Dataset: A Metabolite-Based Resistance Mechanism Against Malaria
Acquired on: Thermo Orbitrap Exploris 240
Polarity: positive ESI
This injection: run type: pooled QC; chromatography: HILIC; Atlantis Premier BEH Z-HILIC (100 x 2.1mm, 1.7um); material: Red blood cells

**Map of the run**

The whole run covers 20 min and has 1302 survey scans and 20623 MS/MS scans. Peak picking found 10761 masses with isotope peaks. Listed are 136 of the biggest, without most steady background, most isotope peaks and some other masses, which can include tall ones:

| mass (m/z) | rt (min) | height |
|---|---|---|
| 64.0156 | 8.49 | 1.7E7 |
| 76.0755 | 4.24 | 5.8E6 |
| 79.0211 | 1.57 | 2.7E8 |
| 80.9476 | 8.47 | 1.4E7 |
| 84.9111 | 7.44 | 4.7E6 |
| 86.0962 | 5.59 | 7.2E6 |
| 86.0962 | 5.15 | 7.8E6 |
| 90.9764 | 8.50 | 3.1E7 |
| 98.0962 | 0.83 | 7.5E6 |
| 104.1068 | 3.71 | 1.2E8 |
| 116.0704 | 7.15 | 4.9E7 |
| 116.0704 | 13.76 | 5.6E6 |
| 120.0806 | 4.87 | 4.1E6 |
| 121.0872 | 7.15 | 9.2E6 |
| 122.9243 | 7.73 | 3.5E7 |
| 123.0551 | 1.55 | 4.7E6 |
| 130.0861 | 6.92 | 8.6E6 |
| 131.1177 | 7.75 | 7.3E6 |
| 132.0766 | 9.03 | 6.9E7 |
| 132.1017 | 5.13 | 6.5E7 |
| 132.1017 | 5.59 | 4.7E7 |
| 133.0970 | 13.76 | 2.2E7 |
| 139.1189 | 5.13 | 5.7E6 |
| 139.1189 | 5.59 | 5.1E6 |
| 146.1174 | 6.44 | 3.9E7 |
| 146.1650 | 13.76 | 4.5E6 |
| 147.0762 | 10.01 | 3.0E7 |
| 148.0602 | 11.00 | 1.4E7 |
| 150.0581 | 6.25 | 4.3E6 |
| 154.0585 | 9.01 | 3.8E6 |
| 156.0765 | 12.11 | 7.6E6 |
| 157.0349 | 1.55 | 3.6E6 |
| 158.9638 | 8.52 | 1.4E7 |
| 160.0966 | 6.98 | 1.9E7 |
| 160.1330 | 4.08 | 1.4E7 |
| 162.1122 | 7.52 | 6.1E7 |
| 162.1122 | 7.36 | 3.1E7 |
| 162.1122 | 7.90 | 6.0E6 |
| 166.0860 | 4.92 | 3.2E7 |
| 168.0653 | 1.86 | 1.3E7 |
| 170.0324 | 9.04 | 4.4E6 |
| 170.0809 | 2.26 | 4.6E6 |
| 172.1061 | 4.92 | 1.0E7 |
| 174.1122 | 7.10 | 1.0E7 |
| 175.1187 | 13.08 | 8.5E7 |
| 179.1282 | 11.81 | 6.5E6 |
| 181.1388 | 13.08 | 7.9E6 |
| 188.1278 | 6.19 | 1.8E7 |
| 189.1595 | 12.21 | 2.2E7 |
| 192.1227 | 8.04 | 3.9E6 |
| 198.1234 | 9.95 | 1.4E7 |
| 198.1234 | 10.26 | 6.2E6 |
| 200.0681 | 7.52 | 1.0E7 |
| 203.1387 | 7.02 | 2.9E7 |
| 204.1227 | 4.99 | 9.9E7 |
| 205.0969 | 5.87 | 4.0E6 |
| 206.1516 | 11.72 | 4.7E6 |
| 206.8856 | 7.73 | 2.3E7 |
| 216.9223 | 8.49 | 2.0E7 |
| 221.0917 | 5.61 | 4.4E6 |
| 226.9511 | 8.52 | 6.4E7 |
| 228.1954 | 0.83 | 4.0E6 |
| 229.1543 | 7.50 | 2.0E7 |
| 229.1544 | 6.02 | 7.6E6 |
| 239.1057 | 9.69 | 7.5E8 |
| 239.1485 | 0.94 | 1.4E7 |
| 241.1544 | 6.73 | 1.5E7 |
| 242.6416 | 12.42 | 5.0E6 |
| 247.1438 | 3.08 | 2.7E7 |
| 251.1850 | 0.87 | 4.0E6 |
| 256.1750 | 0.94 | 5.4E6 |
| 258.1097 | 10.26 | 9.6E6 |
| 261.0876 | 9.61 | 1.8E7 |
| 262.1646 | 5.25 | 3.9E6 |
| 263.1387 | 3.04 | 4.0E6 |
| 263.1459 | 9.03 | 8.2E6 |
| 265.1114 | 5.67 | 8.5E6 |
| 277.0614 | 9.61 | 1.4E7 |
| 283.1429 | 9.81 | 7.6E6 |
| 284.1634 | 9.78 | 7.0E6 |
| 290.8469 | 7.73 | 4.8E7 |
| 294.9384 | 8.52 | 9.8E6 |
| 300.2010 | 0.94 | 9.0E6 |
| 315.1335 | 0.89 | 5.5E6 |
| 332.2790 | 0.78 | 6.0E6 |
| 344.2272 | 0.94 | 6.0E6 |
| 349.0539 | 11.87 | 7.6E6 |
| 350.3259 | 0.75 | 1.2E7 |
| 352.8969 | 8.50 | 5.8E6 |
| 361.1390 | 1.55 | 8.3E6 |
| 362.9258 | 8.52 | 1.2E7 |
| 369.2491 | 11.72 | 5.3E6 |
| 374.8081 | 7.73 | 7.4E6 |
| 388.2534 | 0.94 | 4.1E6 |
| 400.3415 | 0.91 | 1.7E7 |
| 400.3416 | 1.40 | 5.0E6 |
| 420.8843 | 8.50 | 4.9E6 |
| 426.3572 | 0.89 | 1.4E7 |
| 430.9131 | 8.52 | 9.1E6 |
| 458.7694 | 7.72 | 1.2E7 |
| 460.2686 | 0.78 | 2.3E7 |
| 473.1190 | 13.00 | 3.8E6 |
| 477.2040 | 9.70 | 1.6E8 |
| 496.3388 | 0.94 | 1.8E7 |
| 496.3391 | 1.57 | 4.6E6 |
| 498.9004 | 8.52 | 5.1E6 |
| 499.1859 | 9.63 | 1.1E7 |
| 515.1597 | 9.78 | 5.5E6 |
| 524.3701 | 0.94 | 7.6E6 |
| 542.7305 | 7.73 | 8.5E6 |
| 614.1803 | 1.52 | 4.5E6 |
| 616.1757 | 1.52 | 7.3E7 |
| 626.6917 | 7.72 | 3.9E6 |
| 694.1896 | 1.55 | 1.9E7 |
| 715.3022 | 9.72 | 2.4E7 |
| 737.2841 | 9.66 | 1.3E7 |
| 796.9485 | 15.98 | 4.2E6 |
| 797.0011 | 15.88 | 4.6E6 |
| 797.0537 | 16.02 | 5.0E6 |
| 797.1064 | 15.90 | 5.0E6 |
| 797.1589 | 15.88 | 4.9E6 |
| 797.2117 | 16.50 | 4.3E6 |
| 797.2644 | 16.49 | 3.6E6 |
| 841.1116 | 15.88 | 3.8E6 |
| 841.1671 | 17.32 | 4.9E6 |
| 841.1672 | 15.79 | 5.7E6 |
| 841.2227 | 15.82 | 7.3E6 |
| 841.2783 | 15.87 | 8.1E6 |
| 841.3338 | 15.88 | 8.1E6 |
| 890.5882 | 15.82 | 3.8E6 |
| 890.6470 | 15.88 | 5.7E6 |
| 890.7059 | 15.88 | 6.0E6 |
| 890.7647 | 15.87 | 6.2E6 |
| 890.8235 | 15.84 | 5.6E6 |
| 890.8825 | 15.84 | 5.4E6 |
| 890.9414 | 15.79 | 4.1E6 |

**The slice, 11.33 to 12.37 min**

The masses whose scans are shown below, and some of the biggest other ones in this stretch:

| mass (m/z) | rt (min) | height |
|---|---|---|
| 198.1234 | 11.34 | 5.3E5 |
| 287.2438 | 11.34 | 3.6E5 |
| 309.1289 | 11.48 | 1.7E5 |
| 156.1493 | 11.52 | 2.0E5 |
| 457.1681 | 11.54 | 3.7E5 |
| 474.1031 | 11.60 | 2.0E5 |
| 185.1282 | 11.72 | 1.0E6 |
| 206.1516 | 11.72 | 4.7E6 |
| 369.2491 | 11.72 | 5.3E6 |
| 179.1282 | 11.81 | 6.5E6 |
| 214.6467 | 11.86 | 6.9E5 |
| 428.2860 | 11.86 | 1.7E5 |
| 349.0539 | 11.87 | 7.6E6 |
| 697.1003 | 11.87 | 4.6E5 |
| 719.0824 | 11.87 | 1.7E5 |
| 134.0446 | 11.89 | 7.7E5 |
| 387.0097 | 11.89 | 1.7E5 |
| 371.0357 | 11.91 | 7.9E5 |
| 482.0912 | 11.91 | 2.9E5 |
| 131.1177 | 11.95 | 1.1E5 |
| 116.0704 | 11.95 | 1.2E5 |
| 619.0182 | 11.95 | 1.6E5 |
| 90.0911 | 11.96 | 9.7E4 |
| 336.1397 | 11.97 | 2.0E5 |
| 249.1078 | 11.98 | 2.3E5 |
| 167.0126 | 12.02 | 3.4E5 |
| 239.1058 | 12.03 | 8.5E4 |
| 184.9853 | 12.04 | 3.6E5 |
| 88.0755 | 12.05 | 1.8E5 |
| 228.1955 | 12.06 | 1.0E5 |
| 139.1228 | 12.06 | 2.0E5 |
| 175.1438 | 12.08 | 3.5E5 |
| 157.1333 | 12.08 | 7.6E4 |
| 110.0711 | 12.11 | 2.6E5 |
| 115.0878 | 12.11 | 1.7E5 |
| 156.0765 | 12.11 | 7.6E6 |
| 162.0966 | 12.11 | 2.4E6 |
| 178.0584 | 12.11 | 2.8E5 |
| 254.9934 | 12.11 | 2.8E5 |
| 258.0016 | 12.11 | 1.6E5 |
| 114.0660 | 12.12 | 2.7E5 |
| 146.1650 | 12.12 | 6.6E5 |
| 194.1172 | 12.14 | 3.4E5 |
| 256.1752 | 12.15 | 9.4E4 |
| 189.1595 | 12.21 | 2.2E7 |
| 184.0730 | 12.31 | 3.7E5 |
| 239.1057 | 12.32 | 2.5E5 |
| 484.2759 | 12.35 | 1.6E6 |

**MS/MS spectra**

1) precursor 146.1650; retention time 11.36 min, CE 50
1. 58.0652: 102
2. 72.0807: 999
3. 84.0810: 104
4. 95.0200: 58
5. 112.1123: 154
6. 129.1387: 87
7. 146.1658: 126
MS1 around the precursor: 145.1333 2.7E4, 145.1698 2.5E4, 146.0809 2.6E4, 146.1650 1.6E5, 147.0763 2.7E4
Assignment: C7H19N3, seen as [M+H]+. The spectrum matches spermidine, NCCCCNCCCN (MSI level 2).
Annotated peaks:
m/z 58.0652 C3H8N+ (C4H12N2 lost)
m/z 72.0807 C4H10N+ from *CCCCN
m/z 129.1387 C7H17N2+ (NH3 lost)
m/z 146.1658 precursor

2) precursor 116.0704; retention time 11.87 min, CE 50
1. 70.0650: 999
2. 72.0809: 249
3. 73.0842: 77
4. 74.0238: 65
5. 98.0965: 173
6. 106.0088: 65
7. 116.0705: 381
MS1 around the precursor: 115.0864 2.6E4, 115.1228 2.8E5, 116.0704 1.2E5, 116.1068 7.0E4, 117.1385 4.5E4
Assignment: Proline, O=C(O)C1CCCN1; C5H9NO2, [M+H]+. No standard was run.
Annotated peaks:
m/z 70.0650 C4H8N+ pyrrolinium (proline/pyrrolidine immonium)
m/z 72.0809 C4H10N+ (CO2 lost)
m/z 74.0238 C2H4NO2+ (C3H6 lost)
m/z 116.0705 precursor
Structure candidates for C5H9NO2 [M+H]+, most likely first:
Proline, O=C(O)C1CCCN1, p=94%
something else, p=6%

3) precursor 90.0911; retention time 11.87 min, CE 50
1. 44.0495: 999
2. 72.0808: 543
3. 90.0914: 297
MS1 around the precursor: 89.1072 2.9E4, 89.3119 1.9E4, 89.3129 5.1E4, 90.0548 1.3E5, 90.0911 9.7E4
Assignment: Likely formula C4H11NO ([M+H]+, ion C4H12NO+). Likely class: Organonitrogen compounds.
Annotated peaks:
m/z 44.0495 C2H6N+ (C2H6O lost)
m/z 72.0808 C4H10N+ (H2O lost)
m/z 90.0914 precursor
Structure candidates for C4H11NO [M+H]+, most likely first:
2-(ethylamino)ethanol, CCNCCO, p=27%
Dimethylethanolamine, CN(C)CCO, p=25%
3-(methylamino)propan-1-ol, CNCCCO, p=5%
something else, p=43%

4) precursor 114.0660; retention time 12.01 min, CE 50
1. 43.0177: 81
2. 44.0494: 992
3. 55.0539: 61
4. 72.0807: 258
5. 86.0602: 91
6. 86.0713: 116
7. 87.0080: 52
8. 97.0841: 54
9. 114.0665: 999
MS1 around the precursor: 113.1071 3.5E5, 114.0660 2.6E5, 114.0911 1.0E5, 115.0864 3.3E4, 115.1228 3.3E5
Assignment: [M+H]+ of C4H7N3O, probably Creatinine, CN1CC(=O)NC1=N. Likely class: Carboxylic acids and derivatives.
Annotated peaks:
m/z 43.0177 C2H3O+ (C2H5N3 lost)
m/z 44.0494 C2H6N+ (C2H2N2O lost)
m/z 86.0713 C3H8N3+ (CO lost)
m/z 114.0665 precursor
Structure candidates for C4H7N3O [M+H]+, most likely first:
Creatinine, CN1CC(=O)NC1=N, p=87%
something else, p=13%

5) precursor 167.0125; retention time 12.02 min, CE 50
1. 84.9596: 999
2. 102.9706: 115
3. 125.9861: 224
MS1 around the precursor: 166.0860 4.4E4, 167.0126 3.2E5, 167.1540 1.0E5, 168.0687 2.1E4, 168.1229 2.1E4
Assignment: Likely inorganic or metal-containing ion. This scan alone may not settle the call.

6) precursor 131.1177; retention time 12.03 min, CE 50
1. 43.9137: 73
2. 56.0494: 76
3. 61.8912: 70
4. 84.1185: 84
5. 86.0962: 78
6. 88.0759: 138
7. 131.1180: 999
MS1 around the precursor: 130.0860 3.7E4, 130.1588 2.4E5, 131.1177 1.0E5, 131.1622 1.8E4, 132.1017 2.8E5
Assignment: Likely formula C6H14N2O ([M+H]+, ion C6H15N2O+).
Annotated peaks:
m/z 56.0494 C3H6N+ (C3H9NO lost)
m/z 86.0962 C5H12N+ (CH3NO lost)
m/z 88.0759 C4H10NO+ (C2H5N lost)
m/z 131.1180 precursor
Structure candidates for C6H14N2O [M+H]+, most likely first:
1-Piperazineethanol, OCCN1CCNCC1, p=11%
1-[(E)-3-aminoprop-2-enoxy]propan-2-amine, CC(N)COCC=CN, p=4%
something else, p=85%

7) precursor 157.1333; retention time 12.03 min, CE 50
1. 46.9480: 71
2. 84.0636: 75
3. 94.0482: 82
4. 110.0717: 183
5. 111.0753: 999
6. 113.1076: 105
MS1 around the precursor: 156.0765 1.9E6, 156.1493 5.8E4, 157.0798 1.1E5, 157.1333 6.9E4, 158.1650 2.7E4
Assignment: Tentative composition C8H17N2O+. This scan alone may not settle the call. Much of the strong signal is not assigned to this ion. The spectrum may be mixed.

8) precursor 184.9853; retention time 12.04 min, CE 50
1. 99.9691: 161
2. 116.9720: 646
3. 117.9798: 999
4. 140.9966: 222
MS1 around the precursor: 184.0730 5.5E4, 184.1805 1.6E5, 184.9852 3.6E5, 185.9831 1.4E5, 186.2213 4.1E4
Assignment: Likely inorganic or metal-containing ion.

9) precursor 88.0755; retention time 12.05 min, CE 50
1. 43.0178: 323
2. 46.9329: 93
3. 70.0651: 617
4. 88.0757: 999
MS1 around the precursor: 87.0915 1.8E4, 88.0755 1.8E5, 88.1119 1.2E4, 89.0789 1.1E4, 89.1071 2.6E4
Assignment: Likely formula C4H9NO ([M+H]+, ion C4H10NO+).
Annotated peaks:
m/z 43.0178 C2H3O+ (C2H7N lost)
m/z 70.0651 C4H8N+ (H2O lost)
m/z 88.0757 precursor
Structure candidates for C4H9NO [M+H]+, most likely first:
2-(1-Aziridinyl)ethanol, OCCN1CC1, p=32%
3-aminobut-3-en-2-ol, C=C(N)C(C)O, p=5%
(1-methylaziridin-2-yl)methanol, CN1CC1CO, p=3%
something else, p=60%

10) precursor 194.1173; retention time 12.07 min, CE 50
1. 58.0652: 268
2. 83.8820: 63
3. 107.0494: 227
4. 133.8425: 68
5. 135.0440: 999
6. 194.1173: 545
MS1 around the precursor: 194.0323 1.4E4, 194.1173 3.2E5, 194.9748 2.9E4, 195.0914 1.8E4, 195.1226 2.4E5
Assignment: Mass differences fit C3H9N to 135.0440. By mass alone: 107.0494 C7H7O+, 58.0652 C3H8N+. No confident formula. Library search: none.

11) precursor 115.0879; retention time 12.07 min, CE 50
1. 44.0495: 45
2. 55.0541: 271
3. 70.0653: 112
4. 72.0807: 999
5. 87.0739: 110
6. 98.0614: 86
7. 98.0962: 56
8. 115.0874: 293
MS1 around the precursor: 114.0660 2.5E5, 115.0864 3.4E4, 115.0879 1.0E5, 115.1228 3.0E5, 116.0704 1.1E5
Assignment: By mass alone: 72.0807 C4H10N+, 70.0653 C4H8N+, 55.0541 C4H7+. No confident formula. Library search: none. The spectrum may be mixed.

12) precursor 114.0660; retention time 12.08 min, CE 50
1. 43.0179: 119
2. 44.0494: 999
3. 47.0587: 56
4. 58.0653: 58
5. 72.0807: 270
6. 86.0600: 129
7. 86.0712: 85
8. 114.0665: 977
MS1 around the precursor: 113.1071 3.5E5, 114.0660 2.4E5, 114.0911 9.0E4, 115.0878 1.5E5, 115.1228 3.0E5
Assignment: [M+H]+ of C4H7N3O, probably Creatinine, CN1CC(=O)NC1=N. Likely class: Carboxylic acids and derivatives.
Annotated peaks:
m/z 43.0179 C2H3O+ (C2H5N3 lost)
m/z 44.0494 C2H6N+ (C2H2N2O lost)
m/z 58.0653 C3H8N+ (CN2O lost)
m/z 86.0712 C3H8N3+ (CO lost)
m/z 114.0665 precursor
Structure candidates for C4H7N3O [M+H]+, most likely first:
Creatinine, CN1CC(=O)NC1=N, p=87%
something else, p=13%

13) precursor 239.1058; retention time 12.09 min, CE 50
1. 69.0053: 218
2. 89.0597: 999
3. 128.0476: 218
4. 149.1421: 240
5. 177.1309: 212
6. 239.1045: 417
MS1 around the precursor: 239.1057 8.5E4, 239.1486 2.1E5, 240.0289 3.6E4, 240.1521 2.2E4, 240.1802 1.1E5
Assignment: Tentative composition C8H19N2O4S+. The spectrum may be mixed.
Annotated peaks:
m/z 89.0597 C4H9O2+
m/z 239.1045 precursor
Structure candidates for C8H18N2O4S [M+H]+, most likely first:
4-(2-Hydroxyethyl)-1-piperazineethanesulfonic acid, O=S(=O)(O)CCN1CCN(CCO)CC1, p=14%
something else, p=86%

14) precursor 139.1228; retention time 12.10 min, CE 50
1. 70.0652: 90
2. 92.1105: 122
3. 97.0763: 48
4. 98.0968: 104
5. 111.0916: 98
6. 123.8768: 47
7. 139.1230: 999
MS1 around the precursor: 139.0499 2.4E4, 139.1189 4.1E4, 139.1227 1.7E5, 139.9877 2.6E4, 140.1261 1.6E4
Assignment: The ion is C8H15N2+.
Annotated peaks:
m/z 70.0652 C4H8N+ (C4H7N lost)
m/z 97.0763 C5H9N2+ (C3H6 lost)
m/z 98.0968 C6H12N+ (C2H3N lost)
m/z 111.0916 C6H11N2+ (C2H4 lost)
m/z 139.1230 precursor

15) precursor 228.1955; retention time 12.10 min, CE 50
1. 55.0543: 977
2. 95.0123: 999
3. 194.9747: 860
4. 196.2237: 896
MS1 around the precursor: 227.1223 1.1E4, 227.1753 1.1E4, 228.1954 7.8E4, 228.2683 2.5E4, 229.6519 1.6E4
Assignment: The ion is C13H26NO2+.

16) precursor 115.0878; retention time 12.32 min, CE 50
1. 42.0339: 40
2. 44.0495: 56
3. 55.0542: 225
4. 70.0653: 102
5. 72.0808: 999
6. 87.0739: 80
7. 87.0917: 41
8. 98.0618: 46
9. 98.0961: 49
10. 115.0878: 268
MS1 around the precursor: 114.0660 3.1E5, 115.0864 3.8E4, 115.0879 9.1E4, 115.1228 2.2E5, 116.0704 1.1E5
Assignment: By mass alone: 72.0808 C4H10N+, 70.0653 C4H8N+, 55.0542 C4H7+, 44.0495 C2H6N+. No confident formula. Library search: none. The spectrum may be mixed.

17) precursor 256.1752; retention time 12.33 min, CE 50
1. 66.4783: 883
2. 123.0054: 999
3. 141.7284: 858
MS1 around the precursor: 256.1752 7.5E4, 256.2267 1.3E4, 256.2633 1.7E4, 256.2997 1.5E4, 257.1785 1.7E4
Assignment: The ion is C10H26NO6+. Another ion of the same compound would help confirm this. Much of the strong signal is not assigned to this ion.

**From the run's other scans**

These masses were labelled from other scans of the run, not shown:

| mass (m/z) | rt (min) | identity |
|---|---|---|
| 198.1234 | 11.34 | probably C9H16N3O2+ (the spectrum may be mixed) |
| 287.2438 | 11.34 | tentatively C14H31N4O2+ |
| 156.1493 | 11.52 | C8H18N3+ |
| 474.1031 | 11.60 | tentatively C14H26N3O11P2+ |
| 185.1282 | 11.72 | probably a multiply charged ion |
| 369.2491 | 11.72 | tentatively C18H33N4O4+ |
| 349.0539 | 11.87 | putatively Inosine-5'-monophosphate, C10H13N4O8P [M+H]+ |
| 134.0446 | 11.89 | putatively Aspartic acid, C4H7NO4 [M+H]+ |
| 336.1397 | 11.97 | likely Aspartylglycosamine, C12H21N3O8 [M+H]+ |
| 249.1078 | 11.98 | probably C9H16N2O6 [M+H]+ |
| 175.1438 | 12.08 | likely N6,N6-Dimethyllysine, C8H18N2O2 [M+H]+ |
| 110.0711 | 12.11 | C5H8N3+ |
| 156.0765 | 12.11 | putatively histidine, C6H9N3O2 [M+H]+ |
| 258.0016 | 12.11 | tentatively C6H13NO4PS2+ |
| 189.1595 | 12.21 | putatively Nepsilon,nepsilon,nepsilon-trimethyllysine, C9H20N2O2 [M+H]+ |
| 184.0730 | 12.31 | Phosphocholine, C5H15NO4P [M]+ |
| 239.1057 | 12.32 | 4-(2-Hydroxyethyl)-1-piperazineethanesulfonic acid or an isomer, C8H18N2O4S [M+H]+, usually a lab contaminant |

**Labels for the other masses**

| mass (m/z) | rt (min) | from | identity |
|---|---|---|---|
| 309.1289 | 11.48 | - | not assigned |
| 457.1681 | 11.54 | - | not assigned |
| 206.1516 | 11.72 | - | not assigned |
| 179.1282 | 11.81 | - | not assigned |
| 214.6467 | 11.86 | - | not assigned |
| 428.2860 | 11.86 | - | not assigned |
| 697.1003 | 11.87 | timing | probably [2M+H]+ of the molecule that gives 349.0539 (putatively Inosine-5'-monophosphate) |
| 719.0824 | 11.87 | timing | probably [2M+Na]+ of the molecule that gives 349.0539 (putatively Inosine-5'-monophosphate) |
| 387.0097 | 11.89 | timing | probably [M+K]+ of the molecule that gives 349.0539 (putatively Inosine-5'-monophosphate) |
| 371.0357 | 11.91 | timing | probably [M+Na]+ of the molecule that gives 349.0539 (putatively Inosine-5'-monophosphate) |
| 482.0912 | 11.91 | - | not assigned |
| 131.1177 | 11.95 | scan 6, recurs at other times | probably C6H14N2O [M+H]+ (perhaps background, or a peak's tail) |
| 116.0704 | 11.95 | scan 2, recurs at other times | Proline, C5H9NO2 [M+H]+ (perhaps background, or a peak's tail) |
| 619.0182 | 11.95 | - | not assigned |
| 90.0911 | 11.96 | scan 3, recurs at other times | probably C4H11NO [M+H]+ (perhaps background, or a peak's tail) |
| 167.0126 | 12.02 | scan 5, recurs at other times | probably an inorganic or metal-containing ion (perhaps background, or a peak's tail) |
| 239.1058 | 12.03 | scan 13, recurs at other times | tentatively C8H19N2O4S+ (the spectrum may be mixed) (perhaps background, or a peak's tail) |
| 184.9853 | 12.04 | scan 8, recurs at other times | probably an inorganic or metal-containing ion (perhaps background, or a peak's tail) |
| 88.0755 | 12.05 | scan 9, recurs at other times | probably C4H9NO [M+H]+ (perhaps background, or a peak's tail) |
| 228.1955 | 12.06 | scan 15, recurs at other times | probably C13H26NO2+ (perhaps background, or a peak's tail) |
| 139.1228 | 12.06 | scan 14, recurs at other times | C8H15N2+ (perhaps background, or a peak's tail) |
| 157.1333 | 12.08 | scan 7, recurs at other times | tentatively C8H17N2O+ (the spectrum may be mixed) (perhaps background, or a peak's tail) |
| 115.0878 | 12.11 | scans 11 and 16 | not assigned |
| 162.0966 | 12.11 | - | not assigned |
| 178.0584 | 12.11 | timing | probably [M+Na]+ of the molecule that gives 156.0765 (putatively histidine) |
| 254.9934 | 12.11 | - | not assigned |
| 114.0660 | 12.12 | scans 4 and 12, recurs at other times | likely Creatinine, C4H7N3O [M+H]+ (perhaps background, or a peak's tail) |
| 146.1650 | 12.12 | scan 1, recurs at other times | putatively spermidine, C7H19N3 [M+H]+ (perhaps background, or a peak's tail) |
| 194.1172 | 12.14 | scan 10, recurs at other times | not assigned (perhaps background, or a peak's tail) |
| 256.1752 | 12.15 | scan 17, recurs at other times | probably C10H26NO6+ (the spectrum may be mixed) (perhaps background, or a peak's tail) |
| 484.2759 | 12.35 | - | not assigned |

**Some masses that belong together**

- At 11.87 min, 5 masses probably come from one molecule, putatively Inosine-5'-monophosphate (C10H13N4O8P): 349.0539 [M+H]+, 371.0357 [M+Na]+, 387.0097 [M+K]+, 697.1003 [2M+H]+ and 719.0824 [2M+Na]+.
- At 12.11 min, 2 masses probably come from one molecule, putatively histidine (C6H9N3O2): 156.0765 [M+H]+ and 178.0584 [M+Na]+.